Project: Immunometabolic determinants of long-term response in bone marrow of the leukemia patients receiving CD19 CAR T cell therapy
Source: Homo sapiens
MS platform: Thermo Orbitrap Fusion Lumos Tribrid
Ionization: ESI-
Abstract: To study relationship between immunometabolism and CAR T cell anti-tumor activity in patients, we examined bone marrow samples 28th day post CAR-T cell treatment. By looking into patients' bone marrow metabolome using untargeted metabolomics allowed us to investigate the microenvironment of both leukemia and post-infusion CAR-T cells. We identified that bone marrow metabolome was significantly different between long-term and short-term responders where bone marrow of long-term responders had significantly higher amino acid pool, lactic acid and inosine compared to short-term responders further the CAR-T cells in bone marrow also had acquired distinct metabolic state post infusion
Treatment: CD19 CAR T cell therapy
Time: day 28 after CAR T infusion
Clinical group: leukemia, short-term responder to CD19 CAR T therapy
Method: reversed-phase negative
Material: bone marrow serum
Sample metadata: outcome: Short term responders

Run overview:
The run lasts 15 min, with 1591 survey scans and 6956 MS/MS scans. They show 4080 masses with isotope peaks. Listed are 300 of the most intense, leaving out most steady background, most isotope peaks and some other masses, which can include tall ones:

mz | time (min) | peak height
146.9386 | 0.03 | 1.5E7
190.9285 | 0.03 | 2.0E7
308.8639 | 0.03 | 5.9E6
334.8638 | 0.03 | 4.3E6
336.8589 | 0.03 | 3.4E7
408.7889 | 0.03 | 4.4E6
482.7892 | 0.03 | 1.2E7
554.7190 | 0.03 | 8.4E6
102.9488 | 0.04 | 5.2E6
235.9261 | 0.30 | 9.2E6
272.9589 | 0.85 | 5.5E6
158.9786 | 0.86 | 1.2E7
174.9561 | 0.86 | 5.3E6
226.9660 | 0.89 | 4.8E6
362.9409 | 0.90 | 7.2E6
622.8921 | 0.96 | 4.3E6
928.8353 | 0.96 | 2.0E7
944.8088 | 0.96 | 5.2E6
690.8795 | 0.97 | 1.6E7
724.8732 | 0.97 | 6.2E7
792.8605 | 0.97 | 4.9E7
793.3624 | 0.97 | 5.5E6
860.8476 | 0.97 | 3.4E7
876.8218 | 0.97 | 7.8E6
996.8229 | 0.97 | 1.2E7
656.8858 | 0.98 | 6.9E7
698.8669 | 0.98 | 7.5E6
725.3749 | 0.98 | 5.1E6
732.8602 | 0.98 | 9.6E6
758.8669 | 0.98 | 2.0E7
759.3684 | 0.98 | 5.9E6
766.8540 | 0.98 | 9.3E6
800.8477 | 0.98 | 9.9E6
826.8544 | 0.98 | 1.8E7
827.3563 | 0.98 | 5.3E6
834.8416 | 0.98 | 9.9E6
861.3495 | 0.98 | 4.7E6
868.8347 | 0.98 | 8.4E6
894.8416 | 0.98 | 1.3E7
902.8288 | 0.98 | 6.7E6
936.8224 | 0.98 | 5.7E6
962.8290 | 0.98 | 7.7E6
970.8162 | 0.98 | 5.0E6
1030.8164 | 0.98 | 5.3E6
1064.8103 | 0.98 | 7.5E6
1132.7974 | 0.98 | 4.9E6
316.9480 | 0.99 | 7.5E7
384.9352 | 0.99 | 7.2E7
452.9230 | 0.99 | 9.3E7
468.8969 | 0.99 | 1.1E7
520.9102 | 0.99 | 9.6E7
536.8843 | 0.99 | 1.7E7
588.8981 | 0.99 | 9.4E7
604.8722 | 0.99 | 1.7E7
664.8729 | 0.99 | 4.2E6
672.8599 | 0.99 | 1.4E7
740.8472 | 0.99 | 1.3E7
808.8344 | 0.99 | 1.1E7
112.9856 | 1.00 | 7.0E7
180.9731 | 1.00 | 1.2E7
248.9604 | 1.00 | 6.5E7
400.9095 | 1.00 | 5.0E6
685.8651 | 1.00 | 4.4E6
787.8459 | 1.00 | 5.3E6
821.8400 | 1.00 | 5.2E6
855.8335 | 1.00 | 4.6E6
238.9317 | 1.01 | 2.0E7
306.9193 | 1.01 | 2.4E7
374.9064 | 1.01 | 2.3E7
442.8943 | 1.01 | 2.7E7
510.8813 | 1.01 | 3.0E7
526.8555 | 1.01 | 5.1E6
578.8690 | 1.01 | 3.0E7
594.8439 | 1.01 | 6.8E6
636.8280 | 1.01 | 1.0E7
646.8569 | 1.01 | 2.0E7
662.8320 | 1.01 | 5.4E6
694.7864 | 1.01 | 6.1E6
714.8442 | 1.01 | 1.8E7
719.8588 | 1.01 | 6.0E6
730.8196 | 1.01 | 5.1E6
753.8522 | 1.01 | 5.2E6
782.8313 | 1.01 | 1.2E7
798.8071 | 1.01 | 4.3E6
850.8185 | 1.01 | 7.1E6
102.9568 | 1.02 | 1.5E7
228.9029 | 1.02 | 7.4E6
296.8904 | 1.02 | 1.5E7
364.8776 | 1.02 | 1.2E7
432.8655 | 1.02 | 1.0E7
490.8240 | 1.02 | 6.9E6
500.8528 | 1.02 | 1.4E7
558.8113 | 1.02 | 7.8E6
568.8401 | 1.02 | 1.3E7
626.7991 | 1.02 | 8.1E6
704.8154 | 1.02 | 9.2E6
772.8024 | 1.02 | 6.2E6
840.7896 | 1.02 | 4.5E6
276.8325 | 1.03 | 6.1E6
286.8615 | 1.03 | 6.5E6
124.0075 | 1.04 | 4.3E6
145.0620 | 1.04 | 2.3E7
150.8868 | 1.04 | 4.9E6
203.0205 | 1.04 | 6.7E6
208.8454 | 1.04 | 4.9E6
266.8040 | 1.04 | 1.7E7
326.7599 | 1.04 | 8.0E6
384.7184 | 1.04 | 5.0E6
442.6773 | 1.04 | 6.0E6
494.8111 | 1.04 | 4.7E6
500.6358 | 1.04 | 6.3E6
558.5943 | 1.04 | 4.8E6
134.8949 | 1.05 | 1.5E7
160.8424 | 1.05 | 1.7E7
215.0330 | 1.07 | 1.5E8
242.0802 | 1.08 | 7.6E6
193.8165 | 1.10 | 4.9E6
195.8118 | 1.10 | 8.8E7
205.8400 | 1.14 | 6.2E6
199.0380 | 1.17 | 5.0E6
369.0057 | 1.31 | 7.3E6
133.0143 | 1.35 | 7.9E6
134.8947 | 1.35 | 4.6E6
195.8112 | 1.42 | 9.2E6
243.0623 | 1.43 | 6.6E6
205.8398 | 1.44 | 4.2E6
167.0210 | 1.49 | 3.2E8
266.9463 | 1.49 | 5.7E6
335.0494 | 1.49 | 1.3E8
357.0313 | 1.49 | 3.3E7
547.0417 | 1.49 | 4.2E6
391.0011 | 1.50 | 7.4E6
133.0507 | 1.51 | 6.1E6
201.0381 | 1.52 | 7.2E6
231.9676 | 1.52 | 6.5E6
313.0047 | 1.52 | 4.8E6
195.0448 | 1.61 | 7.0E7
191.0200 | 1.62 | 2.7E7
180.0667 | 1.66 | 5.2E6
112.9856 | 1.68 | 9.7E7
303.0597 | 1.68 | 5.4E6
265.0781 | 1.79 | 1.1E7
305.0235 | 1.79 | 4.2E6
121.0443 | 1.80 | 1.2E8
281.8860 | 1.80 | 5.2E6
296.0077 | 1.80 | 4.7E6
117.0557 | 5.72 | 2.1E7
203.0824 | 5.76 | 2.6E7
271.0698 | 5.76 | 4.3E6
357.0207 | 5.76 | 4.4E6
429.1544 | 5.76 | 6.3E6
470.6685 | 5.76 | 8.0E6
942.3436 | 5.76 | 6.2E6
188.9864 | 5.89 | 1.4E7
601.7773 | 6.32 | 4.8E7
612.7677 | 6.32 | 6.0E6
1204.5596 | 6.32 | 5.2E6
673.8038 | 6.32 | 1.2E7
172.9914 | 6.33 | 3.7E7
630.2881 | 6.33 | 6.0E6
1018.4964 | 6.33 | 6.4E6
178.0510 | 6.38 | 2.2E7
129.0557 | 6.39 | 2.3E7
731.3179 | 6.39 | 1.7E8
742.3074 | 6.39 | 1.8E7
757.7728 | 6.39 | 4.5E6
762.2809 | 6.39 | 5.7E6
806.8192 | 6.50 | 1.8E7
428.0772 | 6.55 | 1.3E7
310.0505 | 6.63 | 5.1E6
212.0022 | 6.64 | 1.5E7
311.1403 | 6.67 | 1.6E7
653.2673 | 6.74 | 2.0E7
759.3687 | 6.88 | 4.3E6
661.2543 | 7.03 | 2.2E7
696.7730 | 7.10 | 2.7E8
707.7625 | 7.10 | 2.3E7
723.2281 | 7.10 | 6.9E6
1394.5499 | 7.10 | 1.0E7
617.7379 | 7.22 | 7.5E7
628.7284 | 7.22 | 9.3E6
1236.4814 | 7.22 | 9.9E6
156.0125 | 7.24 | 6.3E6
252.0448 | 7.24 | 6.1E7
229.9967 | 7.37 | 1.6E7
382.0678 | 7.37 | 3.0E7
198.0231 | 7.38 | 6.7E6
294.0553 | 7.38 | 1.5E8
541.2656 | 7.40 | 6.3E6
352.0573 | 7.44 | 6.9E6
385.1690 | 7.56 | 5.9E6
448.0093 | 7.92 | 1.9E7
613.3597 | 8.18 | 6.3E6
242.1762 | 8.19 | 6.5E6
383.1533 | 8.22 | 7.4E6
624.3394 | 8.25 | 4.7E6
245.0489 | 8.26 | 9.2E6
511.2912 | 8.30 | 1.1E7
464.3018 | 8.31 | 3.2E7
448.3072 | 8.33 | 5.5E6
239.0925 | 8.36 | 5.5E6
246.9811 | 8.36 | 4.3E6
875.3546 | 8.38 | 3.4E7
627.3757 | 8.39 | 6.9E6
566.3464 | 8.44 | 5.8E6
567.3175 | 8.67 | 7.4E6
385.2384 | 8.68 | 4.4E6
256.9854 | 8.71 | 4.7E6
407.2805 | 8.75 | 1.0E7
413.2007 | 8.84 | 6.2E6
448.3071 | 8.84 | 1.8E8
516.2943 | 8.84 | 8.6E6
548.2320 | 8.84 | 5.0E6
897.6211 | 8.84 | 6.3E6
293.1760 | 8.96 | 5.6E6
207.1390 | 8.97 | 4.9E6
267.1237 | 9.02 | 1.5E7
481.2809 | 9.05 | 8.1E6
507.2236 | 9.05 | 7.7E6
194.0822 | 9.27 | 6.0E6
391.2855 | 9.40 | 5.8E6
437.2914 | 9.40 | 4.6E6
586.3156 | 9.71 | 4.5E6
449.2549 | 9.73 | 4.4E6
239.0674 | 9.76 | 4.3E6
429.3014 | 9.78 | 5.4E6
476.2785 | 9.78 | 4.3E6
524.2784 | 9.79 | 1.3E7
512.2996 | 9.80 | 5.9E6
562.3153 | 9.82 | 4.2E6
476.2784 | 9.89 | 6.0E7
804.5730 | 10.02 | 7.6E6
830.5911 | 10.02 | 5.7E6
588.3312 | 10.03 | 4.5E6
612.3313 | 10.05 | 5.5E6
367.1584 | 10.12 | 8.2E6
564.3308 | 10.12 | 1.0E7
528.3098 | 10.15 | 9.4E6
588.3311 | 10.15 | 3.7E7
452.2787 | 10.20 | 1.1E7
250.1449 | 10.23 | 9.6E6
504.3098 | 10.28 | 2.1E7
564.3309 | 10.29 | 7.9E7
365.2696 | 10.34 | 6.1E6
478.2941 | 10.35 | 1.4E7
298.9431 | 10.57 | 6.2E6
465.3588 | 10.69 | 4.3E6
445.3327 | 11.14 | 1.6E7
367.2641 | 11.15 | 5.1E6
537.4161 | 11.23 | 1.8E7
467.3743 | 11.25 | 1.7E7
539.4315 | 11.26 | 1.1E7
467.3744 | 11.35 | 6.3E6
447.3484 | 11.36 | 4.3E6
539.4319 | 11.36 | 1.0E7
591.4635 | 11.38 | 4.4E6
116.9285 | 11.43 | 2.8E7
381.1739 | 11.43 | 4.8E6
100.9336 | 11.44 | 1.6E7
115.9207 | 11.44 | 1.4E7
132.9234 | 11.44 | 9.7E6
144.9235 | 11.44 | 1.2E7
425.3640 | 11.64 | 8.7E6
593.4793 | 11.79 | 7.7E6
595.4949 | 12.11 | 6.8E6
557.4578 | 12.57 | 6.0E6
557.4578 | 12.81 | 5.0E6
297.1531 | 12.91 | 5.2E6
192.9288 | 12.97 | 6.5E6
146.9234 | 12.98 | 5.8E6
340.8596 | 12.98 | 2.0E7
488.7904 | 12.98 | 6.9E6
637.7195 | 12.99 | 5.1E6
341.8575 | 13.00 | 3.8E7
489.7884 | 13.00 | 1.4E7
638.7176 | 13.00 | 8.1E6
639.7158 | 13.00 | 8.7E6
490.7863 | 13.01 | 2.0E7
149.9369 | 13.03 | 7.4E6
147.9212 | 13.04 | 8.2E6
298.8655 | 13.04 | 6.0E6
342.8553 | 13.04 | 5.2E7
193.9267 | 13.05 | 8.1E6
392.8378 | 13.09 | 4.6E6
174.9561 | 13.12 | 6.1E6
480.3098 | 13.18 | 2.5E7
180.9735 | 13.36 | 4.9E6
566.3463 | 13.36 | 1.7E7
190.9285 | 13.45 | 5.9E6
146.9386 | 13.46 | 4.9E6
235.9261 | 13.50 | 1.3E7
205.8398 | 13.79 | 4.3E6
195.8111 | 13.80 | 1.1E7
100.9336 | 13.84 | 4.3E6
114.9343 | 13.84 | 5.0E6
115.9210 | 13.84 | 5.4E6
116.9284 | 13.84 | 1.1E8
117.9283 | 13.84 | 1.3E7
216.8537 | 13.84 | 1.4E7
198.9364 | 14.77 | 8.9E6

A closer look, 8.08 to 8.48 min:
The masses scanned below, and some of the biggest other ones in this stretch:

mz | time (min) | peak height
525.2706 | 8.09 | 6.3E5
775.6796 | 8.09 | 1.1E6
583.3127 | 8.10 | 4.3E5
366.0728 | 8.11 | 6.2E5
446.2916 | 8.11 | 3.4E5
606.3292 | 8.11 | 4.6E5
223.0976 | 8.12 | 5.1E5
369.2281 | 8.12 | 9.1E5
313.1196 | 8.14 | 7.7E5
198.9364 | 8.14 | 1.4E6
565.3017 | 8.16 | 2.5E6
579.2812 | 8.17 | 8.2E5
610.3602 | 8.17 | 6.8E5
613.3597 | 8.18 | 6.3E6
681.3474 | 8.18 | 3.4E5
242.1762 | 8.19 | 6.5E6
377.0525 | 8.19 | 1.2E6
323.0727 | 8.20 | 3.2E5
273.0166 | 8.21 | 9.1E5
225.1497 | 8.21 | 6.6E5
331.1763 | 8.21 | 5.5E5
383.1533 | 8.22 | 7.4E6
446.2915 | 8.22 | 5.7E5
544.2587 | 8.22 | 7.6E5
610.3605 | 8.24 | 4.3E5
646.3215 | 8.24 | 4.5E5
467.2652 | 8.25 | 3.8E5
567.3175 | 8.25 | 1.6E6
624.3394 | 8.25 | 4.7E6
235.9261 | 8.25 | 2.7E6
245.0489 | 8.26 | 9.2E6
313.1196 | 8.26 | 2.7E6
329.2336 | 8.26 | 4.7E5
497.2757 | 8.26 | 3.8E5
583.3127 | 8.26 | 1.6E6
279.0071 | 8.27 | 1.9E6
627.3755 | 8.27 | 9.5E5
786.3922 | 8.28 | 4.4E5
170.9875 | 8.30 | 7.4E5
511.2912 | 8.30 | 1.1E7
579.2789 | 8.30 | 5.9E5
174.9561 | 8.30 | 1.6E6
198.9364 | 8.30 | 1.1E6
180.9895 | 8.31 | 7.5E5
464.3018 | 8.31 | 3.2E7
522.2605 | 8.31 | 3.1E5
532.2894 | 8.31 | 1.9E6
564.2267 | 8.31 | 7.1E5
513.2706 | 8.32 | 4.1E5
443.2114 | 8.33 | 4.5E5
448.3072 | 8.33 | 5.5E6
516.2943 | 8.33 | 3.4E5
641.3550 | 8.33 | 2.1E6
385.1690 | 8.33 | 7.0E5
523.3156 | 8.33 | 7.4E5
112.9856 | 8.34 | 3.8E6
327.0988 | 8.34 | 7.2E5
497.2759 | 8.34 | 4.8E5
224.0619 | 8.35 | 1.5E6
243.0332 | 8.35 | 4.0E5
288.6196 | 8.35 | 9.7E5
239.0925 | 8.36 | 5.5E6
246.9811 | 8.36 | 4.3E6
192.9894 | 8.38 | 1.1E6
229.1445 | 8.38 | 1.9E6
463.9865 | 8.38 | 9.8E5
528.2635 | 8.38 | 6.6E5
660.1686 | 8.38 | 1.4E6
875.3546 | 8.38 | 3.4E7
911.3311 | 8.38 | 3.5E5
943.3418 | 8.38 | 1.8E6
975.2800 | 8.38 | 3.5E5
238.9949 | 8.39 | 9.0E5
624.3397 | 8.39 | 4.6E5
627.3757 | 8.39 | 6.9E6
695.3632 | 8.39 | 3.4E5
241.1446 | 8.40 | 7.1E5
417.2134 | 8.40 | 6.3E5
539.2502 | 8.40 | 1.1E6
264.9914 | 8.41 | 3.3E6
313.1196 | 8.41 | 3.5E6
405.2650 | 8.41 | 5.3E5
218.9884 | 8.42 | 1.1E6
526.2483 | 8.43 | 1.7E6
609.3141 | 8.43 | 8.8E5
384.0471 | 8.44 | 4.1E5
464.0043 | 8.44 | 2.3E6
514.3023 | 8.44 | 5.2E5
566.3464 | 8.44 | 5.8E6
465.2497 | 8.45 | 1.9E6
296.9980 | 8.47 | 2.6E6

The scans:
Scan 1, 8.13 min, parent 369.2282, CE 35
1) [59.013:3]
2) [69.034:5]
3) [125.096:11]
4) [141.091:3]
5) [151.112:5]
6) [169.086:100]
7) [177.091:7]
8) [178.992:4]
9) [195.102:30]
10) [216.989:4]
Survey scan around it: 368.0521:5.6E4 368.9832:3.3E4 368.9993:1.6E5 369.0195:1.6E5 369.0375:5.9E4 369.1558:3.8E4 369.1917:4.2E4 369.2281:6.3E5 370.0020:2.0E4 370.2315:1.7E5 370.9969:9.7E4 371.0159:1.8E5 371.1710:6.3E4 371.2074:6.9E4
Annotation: [M-H]- of TXB2 (C20H34O6); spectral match. CCCCCC(O)C=CC1OC(O)CC(O)C1CC=CCCCC(=O)O.
Peak assignments:
m/z 59.013 C2H3O2- acetate or sugar cross-ring ion
m/z 69.034 C4H5O-
m/z 125.096 C8H13O- (*C=CC(O)CCCCC)
m/z 141.091 C8H13O2-
m/z 151.112 C10H15O-
m/z 169.086 C9H13O3-
m/z 177.091 C11H13O2- (loss of C9H20O4)
m/z 195.102 C11H15O3- (loss of C9H18O3)

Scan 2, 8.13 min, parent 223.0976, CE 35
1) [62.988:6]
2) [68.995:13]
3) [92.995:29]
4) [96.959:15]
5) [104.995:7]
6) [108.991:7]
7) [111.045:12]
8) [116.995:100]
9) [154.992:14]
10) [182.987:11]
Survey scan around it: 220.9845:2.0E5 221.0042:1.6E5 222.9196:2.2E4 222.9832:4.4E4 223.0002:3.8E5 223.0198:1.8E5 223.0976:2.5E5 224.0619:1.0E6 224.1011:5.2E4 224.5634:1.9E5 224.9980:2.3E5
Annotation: Tentative composition C12H15O4-. Some main peaks are unassigned, so the spectrum may be mixed. The spectrum may be mixed.

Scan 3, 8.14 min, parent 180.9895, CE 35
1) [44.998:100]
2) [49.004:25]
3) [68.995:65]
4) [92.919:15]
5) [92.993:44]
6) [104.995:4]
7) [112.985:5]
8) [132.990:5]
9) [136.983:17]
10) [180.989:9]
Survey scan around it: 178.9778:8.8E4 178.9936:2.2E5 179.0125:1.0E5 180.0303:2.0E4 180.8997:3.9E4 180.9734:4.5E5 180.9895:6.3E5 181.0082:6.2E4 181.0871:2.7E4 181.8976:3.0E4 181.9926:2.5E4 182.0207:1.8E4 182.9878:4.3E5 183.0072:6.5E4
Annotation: Composition C4F7-; not identified further. Another ion of the same compound would help confirm this. Some main peaks are unassigned, so the spectrum may be mixed.

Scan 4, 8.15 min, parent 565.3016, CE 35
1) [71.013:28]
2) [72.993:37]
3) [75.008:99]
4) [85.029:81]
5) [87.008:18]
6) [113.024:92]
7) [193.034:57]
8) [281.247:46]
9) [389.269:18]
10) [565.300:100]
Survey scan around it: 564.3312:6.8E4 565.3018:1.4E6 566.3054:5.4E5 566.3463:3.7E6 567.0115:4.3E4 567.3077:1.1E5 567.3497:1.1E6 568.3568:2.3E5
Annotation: Ion C30H45O10-, likely [M-H]- of C30H46O10; structure open.
Peak assignments:
m/z 71.013 C3H3O2-
m/z 72.993 C2HO3-
m/z 75.008 C2H3O3-
m/z 85.029 C4H5O2-
m/z 87.008 C3H3O3-
m/z 113.024 C5H5O3-
m/z 193.034 C6H9O7-
m/z 281.247 C18H33O2-
m/z 565.300 C30H45O10- precursor

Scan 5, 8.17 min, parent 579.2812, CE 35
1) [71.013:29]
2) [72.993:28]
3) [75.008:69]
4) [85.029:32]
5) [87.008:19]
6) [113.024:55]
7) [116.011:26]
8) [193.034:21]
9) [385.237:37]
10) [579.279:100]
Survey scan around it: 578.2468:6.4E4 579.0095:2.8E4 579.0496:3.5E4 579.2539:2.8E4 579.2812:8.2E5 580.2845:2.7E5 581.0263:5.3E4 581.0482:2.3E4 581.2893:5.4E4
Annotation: Tentative composition C30H43O11-.
Peak assignments:
m/z 71.013 C3H3O2-
m/z 72.993 C2HO3-
m/z 75.008 C2H3O3-
m/z 85.029 C4H5O2-
m/z 87.008 C3H3O3-
m/z 113.024 C5H5O3-
m/z 193.034 C6H9O7-
m/z 385.237 C24H33O4- (loss of C6H10O7)
m/z 579.279 C30H43O11- precursor

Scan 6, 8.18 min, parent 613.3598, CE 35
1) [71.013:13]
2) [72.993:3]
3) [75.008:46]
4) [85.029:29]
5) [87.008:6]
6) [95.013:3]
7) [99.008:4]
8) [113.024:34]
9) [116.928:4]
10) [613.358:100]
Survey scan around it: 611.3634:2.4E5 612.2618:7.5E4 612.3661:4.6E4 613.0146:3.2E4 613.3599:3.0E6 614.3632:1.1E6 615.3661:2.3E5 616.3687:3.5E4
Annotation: Tentative composition C32H53O11-.
Peak assignments:
m/z 71.013 C3H3O2-
m/z 72.993 C2HO3-
m/z 75.008 C2H3O3-
m/z 85.029 C4H5O2-
m/z 87.008 C3H3O3-
m/z 95.013 C5H3O2-
m/z 99.008 C4H3O3-
m/z 113.024 C5H5O3-
m/z 613.358 C32H53O11- precursor

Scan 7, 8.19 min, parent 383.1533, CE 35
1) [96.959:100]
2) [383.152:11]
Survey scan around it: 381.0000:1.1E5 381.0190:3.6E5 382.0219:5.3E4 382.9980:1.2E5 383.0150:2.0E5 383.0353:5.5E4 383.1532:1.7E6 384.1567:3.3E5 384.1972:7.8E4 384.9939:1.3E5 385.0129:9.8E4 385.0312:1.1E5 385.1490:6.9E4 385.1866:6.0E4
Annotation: Ion C19H27O6S-, likely [M-H]- of C19H28O6S; structure open. This scan alone may not settle the call.
Ranked candidates for C19H28O6S [M-H]-:
3beta-sulfooxy-16alpha-hydroxy-androst-5-en-17-one, CC12CCC3C(CC=C4CC(OS(=O)(=O)O)CCC43C)C1CC(O)C2=O: 0.18
CC12CCC3C(C(O)C=C4CC(OS(=O)(=O)O)CCC43C)C1CCC2=O: 0.07
CC12CCC3C(CC=C4CC(O)(OS(=O)(=O)O)CCC43C)C1CCC2=O: 0.03
11-ketoetiocholanolone sulfate, CC12CC(=O)C3C(CCC4CC(OS(=O)(=O)O)CCC43C)C1CCC2=O: 0.03
19-hydroxy-17-oxoandrost-5-en-3-yl sulfuric acid, CC12CCC3C(CC=C4CC(OS(=O)(=O)O)CCC43CO)C1CCC2=O: 0.03
not listed: 0.66
Peak assignments:
m/z 96.959 HO4S-
m/z 383.152 C19H27O6S- precursor

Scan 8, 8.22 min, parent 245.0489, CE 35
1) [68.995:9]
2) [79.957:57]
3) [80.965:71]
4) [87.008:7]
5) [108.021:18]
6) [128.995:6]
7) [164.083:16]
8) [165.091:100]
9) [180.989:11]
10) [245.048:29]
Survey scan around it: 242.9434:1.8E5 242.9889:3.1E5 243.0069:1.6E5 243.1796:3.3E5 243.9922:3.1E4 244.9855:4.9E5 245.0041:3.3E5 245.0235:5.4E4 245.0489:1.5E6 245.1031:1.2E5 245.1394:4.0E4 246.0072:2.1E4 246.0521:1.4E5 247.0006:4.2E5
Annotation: Composition C10H13O5S-; not identified further.
Peak assignments:
m/z 80.965 HO3S- (loss of C10H12O2)
m/z 87.008 C3H3O3- (loss of C7H10O2S)
m/z 108.021 C6H4O2-•
m/z 164.083 C10H12O2-•
m/z 165.091 C10H13O2- (loss of SO3)
m/z 245.048 C10H13O5S- precursor

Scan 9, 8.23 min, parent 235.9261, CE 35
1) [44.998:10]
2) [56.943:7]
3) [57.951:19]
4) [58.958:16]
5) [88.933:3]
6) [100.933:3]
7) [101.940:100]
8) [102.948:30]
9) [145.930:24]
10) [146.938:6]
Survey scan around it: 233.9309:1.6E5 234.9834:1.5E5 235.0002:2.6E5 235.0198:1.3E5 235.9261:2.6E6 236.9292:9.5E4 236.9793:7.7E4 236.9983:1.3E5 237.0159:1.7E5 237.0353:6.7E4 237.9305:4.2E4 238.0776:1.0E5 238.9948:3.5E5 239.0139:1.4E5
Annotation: Likely inorganic or metal-containing ion.

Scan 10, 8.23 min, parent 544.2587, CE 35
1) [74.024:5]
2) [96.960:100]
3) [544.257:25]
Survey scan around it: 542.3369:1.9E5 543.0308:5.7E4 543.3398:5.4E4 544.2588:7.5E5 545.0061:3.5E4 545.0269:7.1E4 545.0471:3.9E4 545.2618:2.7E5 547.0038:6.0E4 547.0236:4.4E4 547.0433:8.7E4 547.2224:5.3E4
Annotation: Tentative composition C26H42NO9S-.
Ranked candidates for C26H43NO9S [M-H]-:
CC(CCC(=O)NCC(=O)O)C1CCC2C3C(OS(=O)(=O)O)CC4CC(O)CCC4(C)C3CC(O)C12C: 0.08
Cholane glycine derivative, CC(CCC(=O)NCC(=O)O)C1CCC2C3C(O)CC4CC(O)CCC4(C)C3CC(OS(=O)(=O)O)C12C: 0.05
CC(CCC(=O)ONCC(=O)O)C1CCC2C3C(OS(=O)(=O)O)CC4CCCCC4(C)C3CC(O)C12C: 0.04
not listed: 0.83
Peak assignments:
m/z 74.024 C2H4NO2-
m/z 96.960 HO4S-
m/z 544.257 C26H42NO9S- precursor

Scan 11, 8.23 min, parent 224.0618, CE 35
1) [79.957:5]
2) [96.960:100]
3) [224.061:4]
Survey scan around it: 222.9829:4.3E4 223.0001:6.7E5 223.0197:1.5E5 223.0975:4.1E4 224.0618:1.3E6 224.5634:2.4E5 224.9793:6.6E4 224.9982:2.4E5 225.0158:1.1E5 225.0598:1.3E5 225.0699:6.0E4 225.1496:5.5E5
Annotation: Likely multiply charged ion. Another ion of the same compound would help confirm this.

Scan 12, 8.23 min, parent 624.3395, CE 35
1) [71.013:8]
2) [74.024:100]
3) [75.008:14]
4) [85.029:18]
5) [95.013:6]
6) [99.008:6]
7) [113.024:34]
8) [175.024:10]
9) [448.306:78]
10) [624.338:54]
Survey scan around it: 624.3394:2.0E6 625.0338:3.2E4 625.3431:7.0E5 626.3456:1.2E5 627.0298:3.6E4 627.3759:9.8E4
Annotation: Ion C32H50NO11-, likely [M-H]- of C32H51NO11; structure open. Likely class: Steroids and steroid derivatives.
Ranked candidates for C32H51NO11 [M-H]-:
Glycochenodeoxycholic acid 3-glucuronide, CC(CCC(=O)NCC(=O)O)C1CCC2C3C(O)CC4CC(OC5OC(C(=O)O)C(O)C(O)C5O)CCC4(C)C3CCC12C: 0.18
CC(CCC(=O)NCC(=O)O)C1CCC2C3CCC4CC(OC5OC(C(=O)O)C(O)C(O)C5O)CCC4(C)C3CC(O)C12C (in silico): 0.04
not listed: 0.78
Peak assignments:
m/z 71.013 C3H3O2-
m/z 74.024 C2H4NO2-
m/z 75.008 C2H3O3-
m/z 85.029 C4H5O2-
m/z 95.013 C5H3O2-
m/z 99.008 C4H3O3-
m/z 113.024 C5H5O3-
m/z 175.024 C6H7O6-
m/z 624.338 C32H50NO11- precursor

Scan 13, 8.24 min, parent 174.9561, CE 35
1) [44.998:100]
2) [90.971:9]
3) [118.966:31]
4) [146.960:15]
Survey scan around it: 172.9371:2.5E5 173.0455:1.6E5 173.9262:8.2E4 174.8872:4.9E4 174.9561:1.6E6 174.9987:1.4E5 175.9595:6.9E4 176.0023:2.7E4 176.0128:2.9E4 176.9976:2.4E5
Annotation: Likely inorganic or metal-containing ion.

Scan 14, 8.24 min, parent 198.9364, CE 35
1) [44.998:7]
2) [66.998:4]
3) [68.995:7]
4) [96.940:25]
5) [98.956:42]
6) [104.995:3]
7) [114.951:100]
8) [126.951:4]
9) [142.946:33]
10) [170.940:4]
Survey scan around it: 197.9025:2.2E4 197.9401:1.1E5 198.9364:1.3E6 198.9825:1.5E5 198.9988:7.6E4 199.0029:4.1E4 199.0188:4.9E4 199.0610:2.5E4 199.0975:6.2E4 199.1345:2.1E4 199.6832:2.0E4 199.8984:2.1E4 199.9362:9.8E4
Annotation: Likely inorganic or metal-containing ion.

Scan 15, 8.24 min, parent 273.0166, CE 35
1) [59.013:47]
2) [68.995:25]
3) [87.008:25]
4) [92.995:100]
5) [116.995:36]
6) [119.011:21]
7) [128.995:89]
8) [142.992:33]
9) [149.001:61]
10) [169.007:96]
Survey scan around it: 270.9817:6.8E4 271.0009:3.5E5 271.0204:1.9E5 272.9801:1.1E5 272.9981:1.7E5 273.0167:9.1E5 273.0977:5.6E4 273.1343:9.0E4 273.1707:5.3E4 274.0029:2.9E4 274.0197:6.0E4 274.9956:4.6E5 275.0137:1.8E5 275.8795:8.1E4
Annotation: Unassigned.

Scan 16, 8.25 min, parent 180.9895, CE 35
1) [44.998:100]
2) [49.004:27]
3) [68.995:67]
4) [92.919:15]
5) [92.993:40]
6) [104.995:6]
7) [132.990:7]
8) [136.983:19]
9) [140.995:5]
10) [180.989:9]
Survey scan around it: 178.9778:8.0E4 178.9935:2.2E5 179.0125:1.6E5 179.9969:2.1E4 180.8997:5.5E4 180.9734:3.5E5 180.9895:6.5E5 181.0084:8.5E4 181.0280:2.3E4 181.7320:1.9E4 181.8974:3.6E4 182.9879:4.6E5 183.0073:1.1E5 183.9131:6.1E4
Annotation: Composition C4F7-; not identified further. Another ion of the same compound would help confirm this. Some main peaks are unassigned, so the spectrum may be mixed.

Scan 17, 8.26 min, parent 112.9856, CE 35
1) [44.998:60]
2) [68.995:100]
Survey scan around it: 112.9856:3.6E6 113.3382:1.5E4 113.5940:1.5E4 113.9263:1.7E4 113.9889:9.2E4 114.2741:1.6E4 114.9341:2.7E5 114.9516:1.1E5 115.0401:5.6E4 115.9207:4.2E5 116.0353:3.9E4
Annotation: Likely Trifluoroacetic acid, O=C(O)C(F)(F)F (C2HF3O2, [M-H]-).
Ranked candidates for C2HF3O2 [M-H]-:
Trifluoroacetic acid, O=C(O)C(F)(F)F: 0.81
not listed: 0.19
Peak assignments:
m/z 68.995 CF3- (loss of CO2)

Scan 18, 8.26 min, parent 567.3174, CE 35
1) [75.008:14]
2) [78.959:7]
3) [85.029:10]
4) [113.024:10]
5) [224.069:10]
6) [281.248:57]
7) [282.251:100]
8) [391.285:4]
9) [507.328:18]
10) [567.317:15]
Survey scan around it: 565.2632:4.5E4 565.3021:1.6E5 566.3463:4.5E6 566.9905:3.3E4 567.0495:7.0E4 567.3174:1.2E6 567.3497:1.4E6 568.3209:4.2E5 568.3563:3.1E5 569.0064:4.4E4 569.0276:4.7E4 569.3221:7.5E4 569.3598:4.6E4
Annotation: Ion C30H47O10-, likely [M-H]- of C30H48O10; structure open. The spectrum may be mixed.

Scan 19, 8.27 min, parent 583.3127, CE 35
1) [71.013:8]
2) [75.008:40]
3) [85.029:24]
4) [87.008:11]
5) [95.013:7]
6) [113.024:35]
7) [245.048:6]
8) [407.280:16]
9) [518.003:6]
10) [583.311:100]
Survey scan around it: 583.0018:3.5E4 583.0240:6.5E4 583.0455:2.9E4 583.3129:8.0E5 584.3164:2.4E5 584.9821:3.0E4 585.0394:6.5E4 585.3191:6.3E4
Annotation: [M-H]- of C30H48O11; a weak lead is CC(CCC(=O)O)C1CCC2C3C(OC4OC(C(=O)O)C(O)C(O)C4O)C(O)C4CC(O)CCC4(C)C3CCC12C or something close to it.
Ranked candidates for C30H48O11 [M-H]-:
CC(CCC(=O)O)C1CCC2C3C(OC4OC(C(=O)O)C(O)C(O)C4O)C(O)C4CC(O)CCC4(C)C3CCC12C: 0.14
Cholic acid glucuronide, CC(CCC(=O)O)C1CCC2C3C(O)CC4CC(OC5OC(C(=O)O)C(O)C(O)C5O)CCC4(C)C3CC(O)C12C: 0.05
hyocholate 6-O-(beta-glucuronate), CC(CCC(=O)O)C1CCC2C3C(O)C(OC4OC(C(=O)O)C(O)C(O)C4O)C4CC(O)CCC4(C)C3CCC12C: 0.04
hyocholoyl-24-O-(beta-glucuronate), CC(CCC(=O)OC1OC(C(=O)O)C(O)C(O)C1O)C1CCC2C3C(O)C(O)C4CC(O)CCC4(C)C3CCC12C: 0.04
not listed: 0.73
Peak assignments:
m/z 71.013 C3H3O2-
m/z 75.008 C2H3O3-
m/z 85.029 C4H5O2-
m/z 87.008 C3H3O3-
m/z 95.013 C5H3O2-
m/z 113.024 C5H5O3-
m/z 583.311 C30H47O11- precursor

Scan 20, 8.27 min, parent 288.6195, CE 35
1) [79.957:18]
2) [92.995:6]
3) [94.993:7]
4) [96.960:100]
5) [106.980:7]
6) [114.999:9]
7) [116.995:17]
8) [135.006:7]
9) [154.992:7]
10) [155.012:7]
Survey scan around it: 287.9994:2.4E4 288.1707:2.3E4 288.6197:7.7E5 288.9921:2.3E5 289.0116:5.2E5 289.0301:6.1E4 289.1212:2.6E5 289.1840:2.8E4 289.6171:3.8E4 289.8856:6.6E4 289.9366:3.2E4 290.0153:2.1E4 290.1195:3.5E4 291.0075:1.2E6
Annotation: Likely inorganic or metal-containing ion. This scan alone may not settle the call. The spectrum may be mixed.

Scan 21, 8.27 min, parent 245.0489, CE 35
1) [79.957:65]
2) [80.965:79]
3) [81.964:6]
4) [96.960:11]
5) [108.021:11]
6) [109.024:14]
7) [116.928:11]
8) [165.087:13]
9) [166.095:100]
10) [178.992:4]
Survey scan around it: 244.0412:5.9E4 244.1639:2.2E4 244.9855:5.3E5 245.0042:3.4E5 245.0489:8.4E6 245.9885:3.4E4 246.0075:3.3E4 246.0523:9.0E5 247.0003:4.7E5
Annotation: Ion C10H13O5S-, likely [M-H]- of C10H14O5S; structure open. Likely class: Organic sulfuric acids and derivatives.
Ranked candidates for C10H14O5S [M-H]-:
(3-tert-butyl-4-hydroxyphenyl) hydrogen sulfate, CC(C)(C)c1cc(OS(=O)(=O)O)ccc1O: 0.17
not listed: 0.83
Peak assignments:
m/z 80.965 HO3S- (loss of C10H12O2)
m/z 96.960 HO4S- (loss of C10H12O)
m/z 108.021 C6H4O2-•

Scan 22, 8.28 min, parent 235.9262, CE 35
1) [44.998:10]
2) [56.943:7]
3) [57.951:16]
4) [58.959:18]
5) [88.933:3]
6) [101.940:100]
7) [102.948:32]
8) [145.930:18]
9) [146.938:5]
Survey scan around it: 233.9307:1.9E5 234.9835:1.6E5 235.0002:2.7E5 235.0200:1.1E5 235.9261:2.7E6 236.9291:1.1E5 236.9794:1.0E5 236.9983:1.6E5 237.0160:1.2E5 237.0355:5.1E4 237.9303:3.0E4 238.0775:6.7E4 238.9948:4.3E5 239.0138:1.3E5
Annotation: Likely inorganic or metal-containing ion.

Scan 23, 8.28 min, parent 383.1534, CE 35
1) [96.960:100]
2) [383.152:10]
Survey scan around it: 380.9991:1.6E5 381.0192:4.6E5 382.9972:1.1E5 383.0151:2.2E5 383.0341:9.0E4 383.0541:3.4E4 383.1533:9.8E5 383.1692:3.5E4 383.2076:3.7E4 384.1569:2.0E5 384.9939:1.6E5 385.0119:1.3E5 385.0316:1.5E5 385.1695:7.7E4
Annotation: Tentative composition C19H27O6S-. This scan alone may not settle the call.
Ranked candidates for C19H28O6S [M-H]-:
3beta-sulfooxy-16alpha-hydroxy-androst-5-en-17-one, CC12CCC3C(CC=C4CC(OS(=O)(=O)O)CCC43C)C1CC(O)C2=O: 0.26
not listed: 0.74
Peak assignments:
m/z 96.960 HO4S-
m/z 383.152 C19H27O6S- precursor

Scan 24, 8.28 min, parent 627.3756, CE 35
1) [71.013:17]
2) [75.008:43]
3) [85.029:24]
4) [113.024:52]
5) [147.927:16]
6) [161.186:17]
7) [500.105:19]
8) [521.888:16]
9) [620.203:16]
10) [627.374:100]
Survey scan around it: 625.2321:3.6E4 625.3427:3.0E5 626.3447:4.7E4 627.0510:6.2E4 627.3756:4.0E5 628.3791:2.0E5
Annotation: Composition C33H55O11-; not identified further. This scan alone may not settle the call.

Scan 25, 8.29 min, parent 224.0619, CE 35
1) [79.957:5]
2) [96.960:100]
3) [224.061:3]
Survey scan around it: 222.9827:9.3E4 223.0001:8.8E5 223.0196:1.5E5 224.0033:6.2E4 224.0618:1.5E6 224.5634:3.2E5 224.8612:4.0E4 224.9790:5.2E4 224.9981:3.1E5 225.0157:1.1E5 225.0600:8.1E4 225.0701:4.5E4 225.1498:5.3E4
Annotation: Likely multiply charged ion. Another ion of the same compound would help confirm this.

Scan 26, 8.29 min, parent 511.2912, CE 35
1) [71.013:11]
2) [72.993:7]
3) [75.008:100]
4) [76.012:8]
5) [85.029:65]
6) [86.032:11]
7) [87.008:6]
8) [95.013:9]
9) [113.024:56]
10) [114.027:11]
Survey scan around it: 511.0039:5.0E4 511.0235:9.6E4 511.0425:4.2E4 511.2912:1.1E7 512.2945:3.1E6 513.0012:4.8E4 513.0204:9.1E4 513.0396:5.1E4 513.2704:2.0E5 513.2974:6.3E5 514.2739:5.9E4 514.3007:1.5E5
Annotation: Ion C27H43O9-, likely [M-H]- of C27H44O9; structure open.
Peak assignments:
m/z 71.013 C3H3O2-
m/z 72.993 C2HO3-
m/z 75.008 C2H3O3-
m/z 85.029 C4H5O2-
m/z 87.008 C3H3O3-
m/z 95.013 C5H3O2-
m/z 113.024 C5H5O3-

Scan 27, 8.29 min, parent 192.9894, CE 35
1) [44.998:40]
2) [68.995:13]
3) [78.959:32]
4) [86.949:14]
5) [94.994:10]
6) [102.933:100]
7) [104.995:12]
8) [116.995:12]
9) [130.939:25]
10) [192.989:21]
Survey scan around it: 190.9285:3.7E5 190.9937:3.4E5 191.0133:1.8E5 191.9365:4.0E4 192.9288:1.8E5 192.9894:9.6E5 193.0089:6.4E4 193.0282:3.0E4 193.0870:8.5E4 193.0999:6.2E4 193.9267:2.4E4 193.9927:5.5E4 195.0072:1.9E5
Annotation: Tentative composition C5F7-. Another ion of the same compound would help confirm this. Some main peaks are unassigned, so the spectrum may be mixed.

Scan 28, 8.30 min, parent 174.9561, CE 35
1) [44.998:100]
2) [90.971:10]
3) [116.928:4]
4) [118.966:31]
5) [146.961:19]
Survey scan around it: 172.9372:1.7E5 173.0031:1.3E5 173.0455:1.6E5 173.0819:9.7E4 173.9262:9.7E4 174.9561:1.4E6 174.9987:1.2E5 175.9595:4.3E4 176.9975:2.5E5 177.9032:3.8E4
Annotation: Likely inorganic or metal-containing ion.

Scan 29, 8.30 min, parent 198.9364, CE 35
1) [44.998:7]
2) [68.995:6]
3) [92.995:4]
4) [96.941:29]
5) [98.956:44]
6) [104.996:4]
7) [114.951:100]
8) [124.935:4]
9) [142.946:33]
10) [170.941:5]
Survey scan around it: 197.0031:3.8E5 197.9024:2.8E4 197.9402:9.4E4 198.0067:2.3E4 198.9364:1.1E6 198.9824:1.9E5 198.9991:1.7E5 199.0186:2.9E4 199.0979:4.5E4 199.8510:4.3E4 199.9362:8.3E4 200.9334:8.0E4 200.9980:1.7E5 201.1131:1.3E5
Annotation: Likely inorganic or metal-containing ion.

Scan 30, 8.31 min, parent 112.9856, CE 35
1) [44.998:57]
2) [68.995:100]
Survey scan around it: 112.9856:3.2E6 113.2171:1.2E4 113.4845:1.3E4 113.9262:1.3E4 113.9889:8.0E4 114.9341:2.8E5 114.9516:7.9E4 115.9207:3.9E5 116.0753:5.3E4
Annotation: Likely Trifluoroacetic acid, O=C(O)C(F)(F)F (C2HF3O2, [M-H]-). Likely class: Carboxylic acids and derivatives.
Ranked candidates for C2HF3O2 [M-H]-:
Trifluoroacetic acid, O=C(O)C(F)(F)F: 0.81
not listed: 0.19
Peak assignments:
m/z 68.995 CF3- (loss of CO2)

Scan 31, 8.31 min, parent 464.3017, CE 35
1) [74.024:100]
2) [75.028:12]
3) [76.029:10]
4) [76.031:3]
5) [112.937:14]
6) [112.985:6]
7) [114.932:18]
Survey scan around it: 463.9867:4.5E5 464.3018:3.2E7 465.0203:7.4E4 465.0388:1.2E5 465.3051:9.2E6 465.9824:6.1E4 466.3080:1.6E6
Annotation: Likely glycocholic acid, CC(CCC(=O)NCC(=O)O)C1CCC2C3C(O)CC4CC(O)CCC4(C)C3CC(O)C12C or a close isomer (C26H43NO6, [M-H]-). This scan alone may not settle the call.
Ranked candidates for C26H43NO6 [M-H]-:
glycocholic acid, CC(CCC(=O)NCC(=O)O)C1CCC2C3C(O)CC4CC(O)CCC4(C)C3CC(O)C12C: 0.47
glycohyocholic acid, CC(CCC(=O)NCC(=O)O)C1CCC2C3C(O)C(O)C4CC(O)CCC4(C)C3CCC12C: 0.08
CC(CCC(=O)NCC(=O)O)C1CCC2C3CC(O)C4CC(O)CCC4(C)C3CC(O)C12C: 0.05
CC(CCC(=O)NCC(=O)O)C1CCC2C3(O)CCC4CC(O)CCC4(C)C3CC(O)C12C: 0.05
not listed: 0.35
Peak assignments:
m/z 74.024 C2H4NO2-

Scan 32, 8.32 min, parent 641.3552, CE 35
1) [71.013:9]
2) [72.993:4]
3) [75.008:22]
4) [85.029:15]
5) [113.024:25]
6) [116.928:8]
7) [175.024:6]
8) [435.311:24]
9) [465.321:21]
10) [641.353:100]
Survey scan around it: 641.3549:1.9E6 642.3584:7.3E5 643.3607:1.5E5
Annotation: Tentative composition C33H53O12-.
Peak assignments:
m/z 71.013 C3H3O2-
m/z 72.993 C2HO3-
m/z 75.008 C2H3O3-
m/z 85.029 C4H5O2-
m/z 113.024 C5H5O3-
m/z 175.024 C6H7O6-
m/z 465.321 C27H45O6- (loss of C6H8O6)
m/z 641.353 C33H53O12- precursor

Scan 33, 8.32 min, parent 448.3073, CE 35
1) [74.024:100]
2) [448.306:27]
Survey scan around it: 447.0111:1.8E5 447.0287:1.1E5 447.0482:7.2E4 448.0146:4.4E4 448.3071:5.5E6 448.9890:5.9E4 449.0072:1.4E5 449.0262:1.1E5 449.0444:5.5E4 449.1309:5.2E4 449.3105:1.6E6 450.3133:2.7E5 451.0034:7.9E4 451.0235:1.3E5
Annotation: Likely Glycoursodeoxycholic acid, CC(CCC(=O)NCC(=O)O)C1CCC2C3C(O)CC4CC(O)CCC4(C)C3CCC12C or a close isomer (C26H43NO5, [M-H]-).
Peak assignments:
m/z 74.024 C2H4NO2-
m/z 448.306 C26H42NO5- precursor

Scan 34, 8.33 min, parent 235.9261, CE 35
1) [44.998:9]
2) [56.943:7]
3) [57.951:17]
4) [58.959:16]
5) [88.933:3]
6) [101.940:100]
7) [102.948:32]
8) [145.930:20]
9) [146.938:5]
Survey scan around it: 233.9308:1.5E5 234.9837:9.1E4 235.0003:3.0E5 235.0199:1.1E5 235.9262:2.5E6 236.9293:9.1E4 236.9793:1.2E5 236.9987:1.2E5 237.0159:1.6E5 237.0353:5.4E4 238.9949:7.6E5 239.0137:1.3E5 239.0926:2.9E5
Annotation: Likely inorganic or metal-containing ion.

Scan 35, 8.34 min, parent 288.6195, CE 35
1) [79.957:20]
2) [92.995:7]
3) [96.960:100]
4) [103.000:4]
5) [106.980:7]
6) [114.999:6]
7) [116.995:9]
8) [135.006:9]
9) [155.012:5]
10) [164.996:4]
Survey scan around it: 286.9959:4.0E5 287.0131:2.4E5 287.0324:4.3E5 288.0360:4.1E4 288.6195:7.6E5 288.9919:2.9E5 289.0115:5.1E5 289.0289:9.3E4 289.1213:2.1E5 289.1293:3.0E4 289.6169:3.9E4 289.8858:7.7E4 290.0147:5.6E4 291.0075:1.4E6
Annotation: Likely inorganic or metal-containing ion. The spectrum may be mixed.

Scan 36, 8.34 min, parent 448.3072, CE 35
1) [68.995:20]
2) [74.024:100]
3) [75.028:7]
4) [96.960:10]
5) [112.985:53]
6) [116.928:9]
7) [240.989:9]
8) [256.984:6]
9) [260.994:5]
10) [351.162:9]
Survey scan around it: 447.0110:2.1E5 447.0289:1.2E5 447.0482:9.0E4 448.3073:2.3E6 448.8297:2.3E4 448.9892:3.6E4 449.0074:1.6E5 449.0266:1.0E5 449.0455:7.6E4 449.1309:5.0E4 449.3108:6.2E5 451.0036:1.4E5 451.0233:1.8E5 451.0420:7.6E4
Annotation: Ion C26H42NO5-, likely [M-H]- of C26H43NO5; structure open.
Ranked candidates for C26H43NO5 [M-H]-:
glycodeoxycholic acid, CC(CCC(=O)NCC(=O)O)C1CCC2C3CCC4CC(O)CCC4(C)C3CC(O)C12C: 0.27
Glycoursodeoxycholic acid, CC(CCC(=O)NCC(=O)O)C1CCC2C3C(O)CC4CC(O)CCC4(C)C3CCC12C: 0.15
Glycohyodeoxycholic acid, CC(CCC(=O)NCC(=O)O)C1CCC2C3CC(O)C4CC(O)CCC4(C)C3CCC12C: 0.14
not listed: 0.44
Peak assignments:
m/z 74.024 C2H4NO2-

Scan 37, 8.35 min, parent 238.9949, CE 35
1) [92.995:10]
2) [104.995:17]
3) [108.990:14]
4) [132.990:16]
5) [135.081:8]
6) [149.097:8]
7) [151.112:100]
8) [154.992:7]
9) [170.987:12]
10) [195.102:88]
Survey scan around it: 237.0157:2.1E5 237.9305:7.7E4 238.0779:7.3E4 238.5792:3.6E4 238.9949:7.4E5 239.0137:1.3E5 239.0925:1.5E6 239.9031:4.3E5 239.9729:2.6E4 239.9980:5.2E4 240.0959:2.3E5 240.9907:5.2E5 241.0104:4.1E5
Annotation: Tentative composition C6H2F7O2-. This scan alone may not settle the call. Some main peaks are unassigned, so the spectrum may be mixed. The spectrum may be mixed.

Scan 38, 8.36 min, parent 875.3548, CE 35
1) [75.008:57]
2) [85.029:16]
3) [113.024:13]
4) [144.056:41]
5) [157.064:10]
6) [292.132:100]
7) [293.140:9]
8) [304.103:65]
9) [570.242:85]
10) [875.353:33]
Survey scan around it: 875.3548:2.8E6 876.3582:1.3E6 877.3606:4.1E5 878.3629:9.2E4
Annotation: Tentative composition C43H49F2N8O10-.
Peak assignments:
m/z 75.008 C2H3O3-
m/z 85.029 C4H5O2-
m/z 293.140 C14H18FN4O2-
m/z 875.353 C43H49F2N8O10- precursor

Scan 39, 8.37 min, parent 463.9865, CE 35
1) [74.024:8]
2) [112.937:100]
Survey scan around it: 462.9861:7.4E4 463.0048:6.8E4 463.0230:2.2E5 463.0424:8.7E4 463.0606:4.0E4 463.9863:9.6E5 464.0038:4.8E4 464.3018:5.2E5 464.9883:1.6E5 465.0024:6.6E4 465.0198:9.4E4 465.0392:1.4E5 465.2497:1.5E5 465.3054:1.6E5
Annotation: Likely inorganic or metal-containing ion.

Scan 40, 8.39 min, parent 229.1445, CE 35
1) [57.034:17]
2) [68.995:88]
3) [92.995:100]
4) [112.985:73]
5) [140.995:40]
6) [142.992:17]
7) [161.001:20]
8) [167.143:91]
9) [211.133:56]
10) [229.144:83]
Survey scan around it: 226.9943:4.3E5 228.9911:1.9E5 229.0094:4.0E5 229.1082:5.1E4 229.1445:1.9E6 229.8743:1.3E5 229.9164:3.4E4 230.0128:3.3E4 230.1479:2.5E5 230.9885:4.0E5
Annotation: Composition C12H21O4-; not identified further. Some main peaks are unassigned, so the spectrum may be mixed.

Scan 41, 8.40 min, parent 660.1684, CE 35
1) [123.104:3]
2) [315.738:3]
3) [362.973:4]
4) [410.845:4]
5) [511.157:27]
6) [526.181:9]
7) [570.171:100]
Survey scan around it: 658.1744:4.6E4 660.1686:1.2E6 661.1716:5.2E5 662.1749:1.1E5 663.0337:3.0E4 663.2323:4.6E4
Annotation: Formula candidates: C27H35NO16P- 0.29.

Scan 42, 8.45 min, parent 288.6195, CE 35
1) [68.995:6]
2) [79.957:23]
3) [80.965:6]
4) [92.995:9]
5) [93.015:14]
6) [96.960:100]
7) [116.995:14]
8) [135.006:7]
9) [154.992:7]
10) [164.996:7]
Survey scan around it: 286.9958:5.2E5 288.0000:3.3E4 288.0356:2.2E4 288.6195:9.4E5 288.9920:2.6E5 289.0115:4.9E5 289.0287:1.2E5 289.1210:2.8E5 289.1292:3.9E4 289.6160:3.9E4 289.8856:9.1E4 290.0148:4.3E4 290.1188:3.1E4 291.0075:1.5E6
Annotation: Likely inorganic or metal-containing ion. This scan alone may not settle the call. The spectrum may be mixed.

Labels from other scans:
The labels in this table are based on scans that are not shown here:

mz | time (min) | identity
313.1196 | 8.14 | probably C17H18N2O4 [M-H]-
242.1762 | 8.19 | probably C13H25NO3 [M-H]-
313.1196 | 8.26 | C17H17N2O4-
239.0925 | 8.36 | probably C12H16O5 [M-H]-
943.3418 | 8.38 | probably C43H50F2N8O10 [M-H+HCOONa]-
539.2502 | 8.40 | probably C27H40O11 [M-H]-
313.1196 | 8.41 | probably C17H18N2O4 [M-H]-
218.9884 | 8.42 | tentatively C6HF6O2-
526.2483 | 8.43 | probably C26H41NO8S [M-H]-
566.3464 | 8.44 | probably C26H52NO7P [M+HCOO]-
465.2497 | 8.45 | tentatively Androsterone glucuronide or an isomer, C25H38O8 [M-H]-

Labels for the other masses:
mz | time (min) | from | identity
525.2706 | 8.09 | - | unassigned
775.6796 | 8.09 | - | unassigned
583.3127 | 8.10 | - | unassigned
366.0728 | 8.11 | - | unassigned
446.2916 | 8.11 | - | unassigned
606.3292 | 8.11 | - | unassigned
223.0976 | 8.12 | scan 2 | tentatively C12H15O4- (the spectrum may be mixed)
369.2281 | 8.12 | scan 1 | putatively TXB2, C20H34O6 [M-H]-
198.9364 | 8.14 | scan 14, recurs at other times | probably an inorganic or metal-containing ion (perhaps background, or a peak's tail)
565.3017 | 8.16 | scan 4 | probably C30H46O10 [M-H]-
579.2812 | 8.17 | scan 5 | tentatively C30H43O11-
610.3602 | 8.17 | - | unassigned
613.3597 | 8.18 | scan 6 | tentatively C32H53O11-
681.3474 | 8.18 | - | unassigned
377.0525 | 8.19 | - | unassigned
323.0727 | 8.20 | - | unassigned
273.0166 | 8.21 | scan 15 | unassigned
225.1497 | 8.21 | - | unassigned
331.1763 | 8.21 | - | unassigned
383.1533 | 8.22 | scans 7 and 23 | probably C19H28O6S [M-H]-
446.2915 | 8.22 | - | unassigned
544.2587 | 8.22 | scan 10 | tentatively C26H42NO9S-
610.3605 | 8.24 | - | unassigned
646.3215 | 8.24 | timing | probably [M+Na-2H]- of the molecule that gives 624.3394 (C32H51NO11)
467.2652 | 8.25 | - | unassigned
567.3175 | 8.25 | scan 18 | probably C30H48O10 [M-H]- (the spectrum may be mixed)
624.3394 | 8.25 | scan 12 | probably C32H51NO11 [M-H]-
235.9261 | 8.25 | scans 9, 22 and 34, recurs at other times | probably an inorganic or metal-containing ion (perhaps background, or a peak's tail)
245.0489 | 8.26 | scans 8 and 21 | probably C10H14O5S [M-H]-
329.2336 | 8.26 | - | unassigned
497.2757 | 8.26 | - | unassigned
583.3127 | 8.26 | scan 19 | tentatively CC(CCC(=O)O)C1CCC2C3C(OC4OC(C(=O)O)C(O)C(O)C4O)C(O)C4CC(O)CCC4(C)C3CCC12C or an isomer, C30H48O11 [M-H]-
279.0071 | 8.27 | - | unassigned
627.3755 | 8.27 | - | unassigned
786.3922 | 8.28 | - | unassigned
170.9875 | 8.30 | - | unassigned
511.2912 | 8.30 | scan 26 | probably C27H44O9 [M-H]-
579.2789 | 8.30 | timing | probably [M-H+HCOONa]- of the molecule that gives 511.2912 (C27H44O9)
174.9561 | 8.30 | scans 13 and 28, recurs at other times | probably an inorganic or metal-containing ion (perhaps background, or a peak's tail)
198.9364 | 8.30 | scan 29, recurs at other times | probably an inorganic or metal-containing ion (perhaps background, or a peak's tail)
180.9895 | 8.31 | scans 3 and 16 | probably C4F7- (the spectrum may be mixed)
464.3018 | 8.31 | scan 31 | likely glycocholic acid or an isomer, C26H43NO6 [M-H]-
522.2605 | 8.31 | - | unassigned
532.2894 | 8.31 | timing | probably [M-H+HCOONa]- of the molecule that gives 464.3018 (likely glycocholic acid or an isomer)
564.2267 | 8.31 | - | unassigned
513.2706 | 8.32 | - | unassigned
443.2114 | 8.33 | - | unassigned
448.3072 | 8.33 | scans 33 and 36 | likely Glycoursodeoxycholic acid or an isomer, C26H43NO5 [M-H]-
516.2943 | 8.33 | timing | probably [M-H+HCOONa]- of the molecule that gives 448.3072 (likely Glycoursodeoxycholic acid or an isomer)
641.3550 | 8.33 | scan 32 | tentatively C33H53O12-
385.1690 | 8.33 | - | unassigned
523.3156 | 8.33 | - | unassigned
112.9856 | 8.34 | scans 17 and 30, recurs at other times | likely Trifluoroacetic acid, C2HF3O2 [M-H]-, usually a lab contaminant (perhaps background, or a peak's tail)
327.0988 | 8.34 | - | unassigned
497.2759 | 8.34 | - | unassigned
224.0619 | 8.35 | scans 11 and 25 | probably a multiply charged ion
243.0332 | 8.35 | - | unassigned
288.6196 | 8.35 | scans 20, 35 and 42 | probably an inorganic or metal-containing ion
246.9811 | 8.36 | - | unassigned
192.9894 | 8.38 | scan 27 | tentatively C5F7- (the spectrum may be mixed)
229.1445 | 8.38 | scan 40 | probably C12H21O4- (the spectrum may be mixed)
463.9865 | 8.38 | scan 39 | probably an inorganic or metal-containing ion
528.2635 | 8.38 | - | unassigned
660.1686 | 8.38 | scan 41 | unassigned
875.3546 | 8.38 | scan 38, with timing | probably [M-H]- of the molecule that gives 943.3418 (C43H50F2N8O10)
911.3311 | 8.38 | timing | probably [M+Cl]- of the molecule that gives 943.3418 (C43H50F2N8O10)
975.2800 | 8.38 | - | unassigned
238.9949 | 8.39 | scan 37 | tentatively C6H2F7O2- (the spectrum may be mixed)
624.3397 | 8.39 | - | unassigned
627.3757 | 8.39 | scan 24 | probably C33H55O11-
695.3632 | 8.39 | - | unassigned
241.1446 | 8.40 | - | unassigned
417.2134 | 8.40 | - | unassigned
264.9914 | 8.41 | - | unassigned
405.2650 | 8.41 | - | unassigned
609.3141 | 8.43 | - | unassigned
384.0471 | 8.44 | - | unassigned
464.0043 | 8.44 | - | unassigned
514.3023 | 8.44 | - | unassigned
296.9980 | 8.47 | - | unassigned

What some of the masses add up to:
- At 8.25 min, 2 masses probably come from one molecule, C32H51NO11: 624.3394 [M-H]- and 646.3215 [M+Na-2H]-.
- At 8.30 min, 2 masses probably come from one molecule, C27H44O9: 511.2912 [M-H]- and 579.2789 [M-H+HCOONa]-.
- At 8.31 min, 2 masses probably come from one molecule, likely glycocholic acid or an isomer (C26H43NO6): 464.3018 [M-H]- and 532.2894 [M-H+HCOONa]-.
- At 8.33 min, 2 masses probably come from one molecule, likely Glycoursodeoxycholic acid or an isomer (C26H43NO5): 448.3072 [M-H]- and 516.2943 [M-H+HCOONa]-.
- At 8.38 min, 3 masses probably come from one molecule, C43H50F2N8O10: 943.3418 [M-H+HCOONa]-, 875.3546 [M-H]- and 911.3311 [M+Cl]-.